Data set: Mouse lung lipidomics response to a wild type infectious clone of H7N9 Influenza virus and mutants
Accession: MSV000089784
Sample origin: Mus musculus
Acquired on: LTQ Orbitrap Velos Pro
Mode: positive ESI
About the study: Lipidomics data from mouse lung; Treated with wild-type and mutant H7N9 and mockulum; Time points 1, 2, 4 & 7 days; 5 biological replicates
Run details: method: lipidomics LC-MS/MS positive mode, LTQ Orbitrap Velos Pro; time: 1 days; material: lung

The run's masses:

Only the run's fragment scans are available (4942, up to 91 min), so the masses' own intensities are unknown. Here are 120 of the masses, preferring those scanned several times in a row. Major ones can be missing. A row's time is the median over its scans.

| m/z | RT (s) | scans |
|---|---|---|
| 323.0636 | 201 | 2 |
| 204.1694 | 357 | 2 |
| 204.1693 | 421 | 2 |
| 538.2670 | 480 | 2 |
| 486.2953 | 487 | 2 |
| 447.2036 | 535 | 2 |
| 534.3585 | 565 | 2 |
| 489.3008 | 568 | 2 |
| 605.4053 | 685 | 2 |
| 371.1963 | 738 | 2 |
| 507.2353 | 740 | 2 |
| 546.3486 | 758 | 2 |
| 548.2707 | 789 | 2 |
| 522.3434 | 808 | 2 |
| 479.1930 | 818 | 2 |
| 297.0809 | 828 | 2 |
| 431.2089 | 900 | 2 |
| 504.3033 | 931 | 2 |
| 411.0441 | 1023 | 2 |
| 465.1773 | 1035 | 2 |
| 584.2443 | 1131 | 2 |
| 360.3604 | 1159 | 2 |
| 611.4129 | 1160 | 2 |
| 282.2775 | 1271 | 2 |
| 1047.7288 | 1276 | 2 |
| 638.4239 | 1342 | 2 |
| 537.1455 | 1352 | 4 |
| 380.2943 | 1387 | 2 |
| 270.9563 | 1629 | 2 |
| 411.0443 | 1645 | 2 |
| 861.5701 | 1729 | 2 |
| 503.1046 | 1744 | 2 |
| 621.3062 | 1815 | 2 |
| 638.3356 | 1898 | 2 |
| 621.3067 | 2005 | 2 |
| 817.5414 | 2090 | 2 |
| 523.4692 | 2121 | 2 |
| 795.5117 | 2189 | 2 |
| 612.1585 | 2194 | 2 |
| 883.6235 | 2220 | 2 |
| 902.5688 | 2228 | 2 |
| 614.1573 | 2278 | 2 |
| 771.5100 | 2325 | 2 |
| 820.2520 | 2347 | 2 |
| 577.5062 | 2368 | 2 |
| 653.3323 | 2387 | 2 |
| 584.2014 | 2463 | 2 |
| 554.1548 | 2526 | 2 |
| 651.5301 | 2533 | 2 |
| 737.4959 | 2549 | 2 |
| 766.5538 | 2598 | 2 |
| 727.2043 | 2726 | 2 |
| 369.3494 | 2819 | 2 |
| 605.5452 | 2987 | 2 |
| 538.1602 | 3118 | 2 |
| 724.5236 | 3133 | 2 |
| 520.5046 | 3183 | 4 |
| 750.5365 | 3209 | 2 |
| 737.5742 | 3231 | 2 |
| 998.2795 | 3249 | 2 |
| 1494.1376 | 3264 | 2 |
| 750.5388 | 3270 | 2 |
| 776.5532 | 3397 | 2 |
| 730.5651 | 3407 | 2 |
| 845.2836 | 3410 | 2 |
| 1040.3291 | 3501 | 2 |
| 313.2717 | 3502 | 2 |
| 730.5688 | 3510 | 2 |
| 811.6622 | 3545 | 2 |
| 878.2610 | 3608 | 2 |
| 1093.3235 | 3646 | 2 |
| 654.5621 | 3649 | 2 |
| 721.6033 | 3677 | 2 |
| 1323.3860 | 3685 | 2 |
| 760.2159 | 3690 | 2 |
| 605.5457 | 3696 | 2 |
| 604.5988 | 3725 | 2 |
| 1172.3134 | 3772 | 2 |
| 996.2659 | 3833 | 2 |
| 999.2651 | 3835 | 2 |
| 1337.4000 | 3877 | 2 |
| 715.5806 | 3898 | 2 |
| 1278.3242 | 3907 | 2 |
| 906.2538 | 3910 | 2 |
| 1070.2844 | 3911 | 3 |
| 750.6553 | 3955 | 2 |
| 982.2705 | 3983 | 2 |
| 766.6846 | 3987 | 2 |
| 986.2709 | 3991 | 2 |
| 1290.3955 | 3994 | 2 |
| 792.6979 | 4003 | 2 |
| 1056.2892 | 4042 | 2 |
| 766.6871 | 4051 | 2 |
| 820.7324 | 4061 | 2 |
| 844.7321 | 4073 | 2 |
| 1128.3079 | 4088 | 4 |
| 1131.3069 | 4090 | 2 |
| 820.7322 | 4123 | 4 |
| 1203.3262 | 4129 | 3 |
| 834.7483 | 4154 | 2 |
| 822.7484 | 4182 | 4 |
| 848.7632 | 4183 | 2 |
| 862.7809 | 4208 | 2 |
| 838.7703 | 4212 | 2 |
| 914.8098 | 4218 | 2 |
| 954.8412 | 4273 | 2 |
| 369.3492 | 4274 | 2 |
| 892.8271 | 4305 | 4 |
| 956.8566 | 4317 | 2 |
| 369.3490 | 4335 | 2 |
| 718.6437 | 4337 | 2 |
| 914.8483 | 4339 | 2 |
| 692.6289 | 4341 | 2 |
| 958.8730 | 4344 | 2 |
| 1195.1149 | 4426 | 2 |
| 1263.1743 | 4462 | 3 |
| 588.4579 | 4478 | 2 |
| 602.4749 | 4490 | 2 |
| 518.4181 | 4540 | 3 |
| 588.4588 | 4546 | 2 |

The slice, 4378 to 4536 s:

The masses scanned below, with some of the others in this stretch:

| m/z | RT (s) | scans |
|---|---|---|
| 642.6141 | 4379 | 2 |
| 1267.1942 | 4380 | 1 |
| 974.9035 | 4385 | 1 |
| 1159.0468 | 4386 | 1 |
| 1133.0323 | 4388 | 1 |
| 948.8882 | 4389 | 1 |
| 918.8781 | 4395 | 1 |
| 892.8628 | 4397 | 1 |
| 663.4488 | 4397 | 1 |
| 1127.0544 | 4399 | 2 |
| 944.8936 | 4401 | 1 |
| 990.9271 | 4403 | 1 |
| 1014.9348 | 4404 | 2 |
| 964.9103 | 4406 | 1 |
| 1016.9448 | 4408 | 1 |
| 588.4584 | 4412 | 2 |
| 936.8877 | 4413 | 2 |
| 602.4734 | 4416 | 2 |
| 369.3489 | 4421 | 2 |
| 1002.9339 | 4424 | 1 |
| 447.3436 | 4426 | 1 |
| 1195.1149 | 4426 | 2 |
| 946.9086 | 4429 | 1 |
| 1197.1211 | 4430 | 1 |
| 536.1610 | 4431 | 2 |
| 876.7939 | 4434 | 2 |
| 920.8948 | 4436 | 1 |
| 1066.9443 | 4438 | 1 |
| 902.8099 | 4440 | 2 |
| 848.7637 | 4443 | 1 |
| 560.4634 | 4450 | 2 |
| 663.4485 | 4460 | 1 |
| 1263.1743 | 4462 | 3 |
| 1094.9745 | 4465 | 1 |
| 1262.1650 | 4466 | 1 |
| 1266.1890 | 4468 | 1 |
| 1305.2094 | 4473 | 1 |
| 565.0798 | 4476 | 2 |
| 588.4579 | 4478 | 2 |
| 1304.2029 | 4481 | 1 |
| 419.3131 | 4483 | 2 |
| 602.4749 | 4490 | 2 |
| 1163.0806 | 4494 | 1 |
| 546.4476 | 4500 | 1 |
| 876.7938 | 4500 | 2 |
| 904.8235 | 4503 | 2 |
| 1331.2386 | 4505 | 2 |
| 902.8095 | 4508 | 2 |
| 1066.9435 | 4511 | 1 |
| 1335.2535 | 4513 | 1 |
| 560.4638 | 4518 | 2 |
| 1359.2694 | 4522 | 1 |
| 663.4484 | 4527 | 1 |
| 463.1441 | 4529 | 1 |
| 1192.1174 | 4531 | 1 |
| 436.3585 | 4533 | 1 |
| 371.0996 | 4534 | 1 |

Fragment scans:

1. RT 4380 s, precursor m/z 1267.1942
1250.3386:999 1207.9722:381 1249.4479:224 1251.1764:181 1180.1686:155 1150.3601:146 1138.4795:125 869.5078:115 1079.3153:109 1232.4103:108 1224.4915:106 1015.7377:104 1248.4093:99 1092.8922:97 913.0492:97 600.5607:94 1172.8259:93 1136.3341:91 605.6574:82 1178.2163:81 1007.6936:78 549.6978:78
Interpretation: Best ion formula, uncertain: C86H156NO4+. Another ion of the same compound would help confirm this.

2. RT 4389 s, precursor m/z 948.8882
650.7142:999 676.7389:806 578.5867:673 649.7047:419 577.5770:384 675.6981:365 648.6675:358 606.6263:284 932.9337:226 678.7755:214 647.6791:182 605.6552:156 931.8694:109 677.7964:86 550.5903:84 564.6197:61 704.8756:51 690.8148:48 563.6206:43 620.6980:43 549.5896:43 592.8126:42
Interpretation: Composition C60H118NO6+; not identified further.
Peak assignments: 550.5903 C37H76NO+; 578.5867 C38H76NO2+; 605.6552 C42H85O+; 650.7142 C44H92NO+; 675.6981 C46H91O2+

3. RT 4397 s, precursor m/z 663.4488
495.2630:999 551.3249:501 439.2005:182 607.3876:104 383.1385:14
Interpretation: [M+H]+, C42H63O4P, CC(C)(C)c1ccc(OP(=O)(Oc2ccc(C(C)(C)C)cc2C(C)(C)C)Oc2ccc(C(C)(C)C)cc2C(C)(C)C)c(C(C)(C)C)c1, Tris(2,4-di-tert-butylphenyl)phosphate [level 2]. Compound class: Organic phosphoric acids and derivatives.
Peak assignments: 383.1385 C22H24O4P+; 439.2005 C26H32O4P+; 495.2630 C30H40O4P+; 551.3249 C34H48O4P+; 607.3876 C38H56O4P+

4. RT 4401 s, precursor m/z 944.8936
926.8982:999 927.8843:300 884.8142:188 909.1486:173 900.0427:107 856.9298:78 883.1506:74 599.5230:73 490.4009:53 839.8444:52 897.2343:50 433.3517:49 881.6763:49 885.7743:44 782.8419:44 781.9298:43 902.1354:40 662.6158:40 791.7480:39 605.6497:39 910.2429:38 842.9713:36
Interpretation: Best ion formula, uncertain: C61H118NO5+.

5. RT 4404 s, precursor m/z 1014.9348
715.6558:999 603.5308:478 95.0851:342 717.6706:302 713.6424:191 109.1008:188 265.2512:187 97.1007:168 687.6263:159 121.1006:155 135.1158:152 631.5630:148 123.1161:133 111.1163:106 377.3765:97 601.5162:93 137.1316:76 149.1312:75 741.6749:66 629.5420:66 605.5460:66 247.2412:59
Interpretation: [M+NH4]+ of TG 62:3, C65H120O6 (rule-based lipid annotation).
Peak assignments: 95.0851 C7H11+; 97.1007 C7H13+; 109.1008 C8H13+; 111.1163 C8H15+; 121.1006 C9H13+; 123.1161 C9H15+; 135.1158 C10H15+; 137.1316 C10H17+; 149.1312 C11H17+; 247.2412 C18H31+; 265.2512 C18H33O+; 377.3765 C26H49O+; 601.5162 C39H69O4+; 603.5308 C39H71O4+; 605.5460 C39H73O4+; 631.5630 C41H75O4+; 687.6263 C45H83O4+; 713.6424 C47H85O4+; 715.6558 C47H87O4+; 717.6706 C47H89O4+; 741.6749 C49H89O4+

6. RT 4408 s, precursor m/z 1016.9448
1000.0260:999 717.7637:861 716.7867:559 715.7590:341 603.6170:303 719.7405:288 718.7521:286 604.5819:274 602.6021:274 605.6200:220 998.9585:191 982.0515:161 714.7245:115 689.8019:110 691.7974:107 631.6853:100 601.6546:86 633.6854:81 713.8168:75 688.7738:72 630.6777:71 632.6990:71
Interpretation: Best ion formula, uncertain: C65H124NO6+. The selected precursor is its M+2 isotope peak.

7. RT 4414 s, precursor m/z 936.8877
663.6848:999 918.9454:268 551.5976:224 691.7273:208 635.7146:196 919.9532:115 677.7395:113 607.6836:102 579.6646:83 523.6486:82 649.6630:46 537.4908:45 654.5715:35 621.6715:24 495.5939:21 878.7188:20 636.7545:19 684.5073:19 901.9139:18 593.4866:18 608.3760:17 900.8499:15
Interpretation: Best ion formula, uncertain: C59H118NO6+. Likely class: Glycerolipids.
Peak assignments: 691.7273 C47H95O2+

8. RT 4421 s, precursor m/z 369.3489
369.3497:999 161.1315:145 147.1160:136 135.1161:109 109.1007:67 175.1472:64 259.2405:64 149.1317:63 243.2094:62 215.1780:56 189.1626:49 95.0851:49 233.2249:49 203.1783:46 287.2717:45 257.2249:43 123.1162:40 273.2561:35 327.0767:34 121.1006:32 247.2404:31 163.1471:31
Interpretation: Composition C27H45+; not identified further. Likely class: Steroids and steroid derivatives.
Peak assignments: 95.0851 C7H11+; 109.1007 C8H13+; 121.1006 C9H13+; 123.1162 C9H15+; 135.1161 C10H15+; 147.1160 C11H15+; 149.1317 C11H17+; 161.1315 C12H17+; 163.1471 C12H19+; 175.1472 C13H19+; 189.1626 C14H21+; 203.1783 C15H23+; 215.1780 C16H23+; 233.2249 C17H29+; 243.2094 C18H27+; 247.2404 C18H31+; 257.2249 C19H29+; 259.2405 C19H31+; 273.2561 C20H33+; 287.2717 C21H35+; 369.3497 C27H45+ precursor

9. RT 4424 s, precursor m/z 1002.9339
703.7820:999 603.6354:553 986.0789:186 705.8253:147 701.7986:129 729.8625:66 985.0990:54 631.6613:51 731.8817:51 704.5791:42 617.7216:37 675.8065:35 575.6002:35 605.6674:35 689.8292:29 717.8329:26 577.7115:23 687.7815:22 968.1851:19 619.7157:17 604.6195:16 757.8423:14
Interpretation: Best ion formula, uncertain: C64H124NO6+.

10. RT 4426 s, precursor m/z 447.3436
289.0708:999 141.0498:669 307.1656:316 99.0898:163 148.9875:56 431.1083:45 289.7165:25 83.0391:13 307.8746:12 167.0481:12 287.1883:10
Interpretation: Best ion formula, uncertain: C28H47O4+. This scan alone may not settle the call. Some main peaks are unassigned, so the spectrum may be mixed.

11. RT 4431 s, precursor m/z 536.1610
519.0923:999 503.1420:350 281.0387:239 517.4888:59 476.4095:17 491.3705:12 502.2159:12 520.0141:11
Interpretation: Reads as siloxane background ion. This scan alone may not settle the call.

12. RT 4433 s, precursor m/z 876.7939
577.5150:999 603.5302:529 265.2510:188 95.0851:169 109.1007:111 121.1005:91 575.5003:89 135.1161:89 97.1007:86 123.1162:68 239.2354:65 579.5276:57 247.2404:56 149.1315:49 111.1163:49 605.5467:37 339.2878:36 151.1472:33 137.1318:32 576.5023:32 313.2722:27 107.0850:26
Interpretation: [M+NH4]+ of TG 52:2, C55H102O6 (rule-based lipid annotation). Sum composition; the individual chains are not resolved.
Peak assignments: 95.0851 C7H11+; 97.1007 C7H13+; 109.1007 C8H13+; 111.1163 C8H15+; 121.1005 C9H13+; 123.1162 C9H15+; 135.1161 C10H15+; 149.1315 C11H17+; 239.2354 C16H31O+; 247.2404 C18H31+; 265.2510 C18H33O+; 575.5003 C37H67O4+; 577.5150 C37H69O4+; 603.5302 C39H71O4+

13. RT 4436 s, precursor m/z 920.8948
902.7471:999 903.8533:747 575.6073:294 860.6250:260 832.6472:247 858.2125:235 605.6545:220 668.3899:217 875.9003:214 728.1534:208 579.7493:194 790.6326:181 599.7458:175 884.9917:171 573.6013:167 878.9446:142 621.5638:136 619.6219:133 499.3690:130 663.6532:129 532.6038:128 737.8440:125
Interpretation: Best ion formula, uncertain: C59H118NO5+.

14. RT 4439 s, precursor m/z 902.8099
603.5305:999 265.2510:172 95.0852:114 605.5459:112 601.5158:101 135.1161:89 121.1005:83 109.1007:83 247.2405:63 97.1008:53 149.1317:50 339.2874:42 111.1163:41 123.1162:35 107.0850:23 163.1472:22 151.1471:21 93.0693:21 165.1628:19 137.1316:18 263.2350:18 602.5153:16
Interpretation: Lipid: TG 54:3 (C57H104O6, [M+NH4]+).
Peak assignments: 95.0852 C7H11+; 97.1008 C7H13+; 109.1007 C8H13+; 111.1163 C8H15+; 121.1005 C9H13+; 135.1161 C10H15+; 149.1317 C11H17+; 247.2405 C18H31+; 265.2510 C18H33O+; 339.2874 C21H39O3+; 601.5158 C39H69O4+; 603.5305 C39H71O4+; 605.5459 C39H73O4+

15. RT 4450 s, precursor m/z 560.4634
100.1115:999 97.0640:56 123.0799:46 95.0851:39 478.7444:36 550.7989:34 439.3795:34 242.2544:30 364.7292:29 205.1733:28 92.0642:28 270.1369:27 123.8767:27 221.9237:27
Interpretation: Composition C35H62NO4+; not identified further.
Peak assignments: 97.0640 C6H9O+; 100.1115 C6H14N+; 123.0799 C8H11O+

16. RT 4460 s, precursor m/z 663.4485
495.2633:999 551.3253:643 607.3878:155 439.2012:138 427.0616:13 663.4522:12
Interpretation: Likely Tris(2,4-di-tert-butylphenyl)phosphate, CC(C)(C)c1ccc(OP(=O)(Oc2ccc(C(C)(C)C)cc2C(C)(C)C)Oc2ccc(C(C)(C)C)cc2C(C)(C)C)c(C(C)(C)C)c1 (C42H63O4P, [M+H]+). Likely class: Organic phosphoric acids and derivatives.
Chance of each structure for C42H63O4P [M+H]+: Tris(2,4-di-tert-butylphenyl)phosphate, CC(C)(C)c1ccc(OP(=O)(Oc2ccc(C(C)(C)C)cc2C(C)(C)C)Oc2ccc(C(C)(C)C)cc2C(C)(C)C)c(C(C)(C)C)c1: 80%; tris(3,5-ditert-butylphenyl) phosphate, CC(C)(C)c1cc(OP(=O)(Oc2cc(C(C)(C)C)cc(C(C)(C)C)c2)Oc2cc(C(C)(C)C)cc(C(C)(C)C)c2)cc(C(C)(C)C)c1: 4%; not listed: 16%
Peak assignments: 439.2012 C26H32O4P+; 495.2633 C30H40O4P+; 551.3253 C34H48O4P+; 607.3878 C38H56O4P+; 663.4522 C42H64O4P+ precursor

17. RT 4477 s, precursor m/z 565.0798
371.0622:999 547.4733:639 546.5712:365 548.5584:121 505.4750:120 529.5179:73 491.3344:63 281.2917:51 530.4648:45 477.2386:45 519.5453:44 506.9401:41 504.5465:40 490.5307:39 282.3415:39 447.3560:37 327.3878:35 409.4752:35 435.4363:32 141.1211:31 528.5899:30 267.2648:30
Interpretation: Tentatively dTDP-D-glucose, Cc1cn(C2CC(O)C(COP(=O)(O)OP(=O)(O)OC3OC(CO)C(O)C(O)C3O)O2)c(=O)[nH]c1=O or a related isomer (C16H26N2O16P2, [M+H]+).

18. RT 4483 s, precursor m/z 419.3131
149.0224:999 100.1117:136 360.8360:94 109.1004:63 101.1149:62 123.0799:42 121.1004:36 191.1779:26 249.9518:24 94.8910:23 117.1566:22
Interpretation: C26H43O4+; most likely C26H42O4 as [M+H]+. No structure assigned. Likely class: Benzene and substituted derivatives.
Peak assignments: 109.1004 C8H13+; 123.0799 C8H11O+; 149.0224 C8H5O3+

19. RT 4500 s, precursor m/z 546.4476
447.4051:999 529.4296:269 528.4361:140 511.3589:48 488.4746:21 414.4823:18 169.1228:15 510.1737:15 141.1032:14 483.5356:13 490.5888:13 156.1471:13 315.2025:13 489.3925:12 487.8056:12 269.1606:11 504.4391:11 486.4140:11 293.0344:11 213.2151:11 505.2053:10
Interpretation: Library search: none. Ranked ion formulas (unconfirmed): C34H60NO4+ 0.73. The first would be C34H59NO4 as [M+H]+.

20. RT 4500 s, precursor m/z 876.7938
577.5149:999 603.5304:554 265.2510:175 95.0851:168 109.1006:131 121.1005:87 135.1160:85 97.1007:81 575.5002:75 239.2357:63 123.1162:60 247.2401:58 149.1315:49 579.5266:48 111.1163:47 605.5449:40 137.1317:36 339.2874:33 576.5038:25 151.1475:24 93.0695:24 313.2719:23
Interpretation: Lipid: TG 52:2 (C55H102O6, [M+NH4]+).
Peak assignments: 95.0851 C7H11+; 97.1007 C7H13+; 109.1006 C8H13+; 111.1163 C8H15+; 121.1005 C9H13+; 123.1162 C9H15+; 135.1160 C10H15+; 149.1315 C11H17+; 239.2357 C16H31O+; 247.2401 C18H31+; 265.2510 C18H33O+; 575.5002 C37H67O4+; 577.5149 C37H69O4+; 603.5304 C39H71O4+; 605.5449 C39H73O4+

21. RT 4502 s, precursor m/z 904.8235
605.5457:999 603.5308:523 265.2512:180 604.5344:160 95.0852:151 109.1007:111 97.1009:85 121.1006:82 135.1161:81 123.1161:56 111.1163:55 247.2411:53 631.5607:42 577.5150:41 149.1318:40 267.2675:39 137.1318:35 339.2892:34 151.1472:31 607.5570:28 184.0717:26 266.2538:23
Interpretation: Lipid: TG 54:2 (C57H106O6, [M+NH4]+).
Peak assignments: 95.0852 C7H11+; 97.1009 C7H13+; 109.1007 C8H13+; 111.1163 C8H15+; 121.1006 C9H13+; 123.1161 C9H15+; 135.1161 C10H15+; 149.1318 C11H17+; 247.2411 C18H31+; 265.2512 C18H33O+; 577.5150 C37H69O4+; 603.5308 C39H71O4+; 605.5457 C39H73O4+; 631.5607 C41H75O4+

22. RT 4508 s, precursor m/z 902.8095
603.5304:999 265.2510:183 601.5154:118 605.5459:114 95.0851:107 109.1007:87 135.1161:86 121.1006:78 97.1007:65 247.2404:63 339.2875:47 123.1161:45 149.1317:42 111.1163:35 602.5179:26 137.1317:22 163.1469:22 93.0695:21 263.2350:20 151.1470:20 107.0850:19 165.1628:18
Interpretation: Level 3: TG 54:3 | C57H104O6 | [M+NH4]+.
Peak assignments: 95.0851 C7H11+; 97.1007 C7H13+; 109.1007 C8H13+; 121.1006 C9H13+; 123.1161 C9H15+; 135.1161 C10H15+; 149.1317 C11H17+; 247.2404 C18H31+; 265.2510 C18H33O+; 339.2875 C21H39O3+; 601.5154 C39H69O4+; 603.5304 C39H71O4+; 605.5459 C39H73O4+

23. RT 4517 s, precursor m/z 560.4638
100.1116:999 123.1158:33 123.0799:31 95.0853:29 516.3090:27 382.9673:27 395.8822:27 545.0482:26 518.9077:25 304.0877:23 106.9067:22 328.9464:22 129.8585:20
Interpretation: Composition C35H62NO4+; not identified further.
Peak assignments: 100.1116 C6H14N+

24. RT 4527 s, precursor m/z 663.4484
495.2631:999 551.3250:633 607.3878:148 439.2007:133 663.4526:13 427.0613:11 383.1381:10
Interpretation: [M+H]+ of Tris(2,4-di-tert-butylphenyl)phosphate (C42H63O4P); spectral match. CC(C)(C)c1ccc(OP(=O)(Oc2ccc(C(C)(C)C)cc2C(C)(C)C)Oc2ccc(C(C)(C)C)cc2C(C)(C)C)c(C(C)(C)C)c1. Belongs to Organic acids and derivatives > Organic phosphoric acids and derivatives.
Peak assignments: 383.1381 C22H24O4P+; 439.2007 C26H32O4P+; 495.2631 C30H40O4P+; 551.3250 C34H48O4P+; 607.3878 C38H56O4P+; 663.4526 C42H64O4P+ precursor

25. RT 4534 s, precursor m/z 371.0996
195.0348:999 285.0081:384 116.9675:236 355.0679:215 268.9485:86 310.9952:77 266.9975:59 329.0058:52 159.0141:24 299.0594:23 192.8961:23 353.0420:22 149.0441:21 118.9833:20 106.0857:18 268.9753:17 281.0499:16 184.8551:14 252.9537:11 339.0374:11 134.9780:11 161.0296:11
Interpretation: Reads as siloxane background ion.

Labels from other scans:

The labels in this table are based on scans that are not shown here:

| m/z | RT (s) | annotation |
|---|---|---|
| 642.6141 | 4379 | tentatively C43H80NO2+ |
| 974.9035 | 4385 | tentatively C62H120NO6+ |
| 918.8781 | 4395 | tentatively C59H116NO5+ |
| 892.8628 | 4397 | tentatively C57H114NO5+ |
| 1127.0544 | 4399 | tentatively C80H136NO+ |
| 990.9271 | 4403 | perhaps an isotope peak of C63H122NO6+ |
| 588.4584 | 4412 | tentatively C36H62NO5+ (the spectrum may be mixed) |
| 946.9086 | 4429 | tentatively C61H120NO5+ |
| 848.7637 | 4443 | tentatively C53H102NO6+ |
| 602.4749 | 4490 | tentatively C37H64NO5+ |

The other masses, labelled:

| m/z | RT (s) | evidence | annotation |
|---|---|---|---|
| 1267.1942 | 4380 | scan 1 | tentatively C86H156NO4+ |
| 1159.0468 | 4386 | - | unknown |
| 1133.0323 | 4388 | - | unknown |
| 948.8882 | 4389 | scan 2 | C60H118NO6+ |
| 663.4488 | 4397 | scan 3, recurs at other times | putatively Tris(2,4-di-tert-butylphenyl)phosphate, C42H63O4P [M+H]+, usually a lab contaminant (perhaps background, or a peak's tail) |
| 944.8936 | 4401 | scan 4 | tentatively C61H118NO5+ |
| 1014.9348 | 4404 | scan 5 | TG 62:3, C65H120O6 [M+NH4]+ |
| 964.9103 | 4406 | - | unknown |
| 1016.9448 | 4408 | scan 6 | perhaps an isotope peak of C65H124NO6+ |
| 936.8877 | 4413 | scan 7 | tentatively C59H118NO6+ |
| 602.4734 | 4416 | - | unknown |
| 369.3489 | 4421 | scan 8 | C27H45+ |
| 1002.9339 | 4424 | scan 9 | tentatively C64H124NO6+ |
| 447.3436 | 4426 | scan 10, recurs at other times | tentatively C28H47O4+ (the spectrum may be mixed) (perhaps background, or a peak's tail) |
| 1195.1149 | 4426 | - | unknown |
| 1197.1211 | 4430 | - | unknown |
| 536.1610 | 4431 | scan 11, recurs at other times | probably a siloxane background ion (perhaps background, or a peak's tail) |
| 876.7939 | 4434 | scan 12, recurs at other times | TG 52:2, C55H102O6 [M+NH4]+ (perhaps background, or a peak's tail) |
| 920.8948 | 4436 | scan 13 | tentatively C59H118NO5+ |
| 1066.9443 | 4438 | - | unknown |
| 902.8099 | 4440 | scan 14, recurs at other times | TG 54:3, C57H104O6 [M+NH4]+ (perhaps background, or a peak's tail) |
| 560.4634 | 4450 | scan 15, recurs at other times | C35H62NO4+ (perhaps background, or a peak's tail) |
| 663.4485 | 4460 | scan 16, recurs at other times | likely Tris(2,4-di-tert-butylphenyl)phosphate, C42H63O4P [M+H]+, usually a lab contaminant (perhaps background, or a peak's tail) |
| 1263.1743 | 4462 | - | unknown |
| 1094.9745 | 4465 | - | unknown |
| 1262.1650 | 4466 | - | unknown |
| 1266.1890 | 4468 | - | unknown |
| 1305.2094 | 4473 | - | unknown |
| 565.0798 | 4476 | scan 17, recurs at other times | tentatively dTDP-D-glucose or an isomer, C16H26N2O16P2 [M+H]+ (perhaps background, or a peak's tail) |
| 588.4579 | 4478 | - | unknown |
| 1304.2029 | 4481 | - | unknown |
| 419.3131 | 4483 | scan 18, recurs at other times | probably C26H42O4 [M+H]+ (perhaps background, or a peak's tail) |
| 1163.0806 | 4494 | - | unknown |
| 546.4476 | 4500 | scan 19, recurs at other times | unknown (perhaps background, or a peak's tail) |
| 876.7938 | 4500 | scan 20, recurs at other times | TG 52:2, C55H102O6 [M+NH4]+ (perhaps background, or a peak's tail) |
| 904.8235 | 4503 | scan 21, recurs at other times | TG 54:2, C57H106O6 [M+NH4]+ (perhaps background, or a peak's tail) |
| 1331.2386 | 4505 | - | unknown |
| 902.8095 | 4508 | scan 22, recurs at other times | TG 54:3, C57H104O6 [M+NH4]+ (perhaps background, or a peak's tail) |
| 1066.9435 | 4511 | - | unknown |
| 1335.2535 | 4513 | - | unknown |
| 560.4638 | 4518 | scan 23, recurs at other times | C35H62NO4+ (perhaps background, or a peak's tail) |
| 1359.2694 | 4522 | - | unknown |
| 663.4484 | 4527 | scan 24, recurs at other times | putatively Tris(2,4-di-tert-butylphenyl)phosphate, C42H63O4P [M+H]+, usually a lab contaminant (perhaps background, or a peak's tail) |
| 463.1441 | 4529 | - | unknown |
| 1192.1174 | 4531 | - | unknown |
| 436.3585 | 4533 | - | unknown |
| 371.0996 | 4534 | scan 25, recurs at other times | probably a siloxane background ion (perhaps background, or a peak's tail) |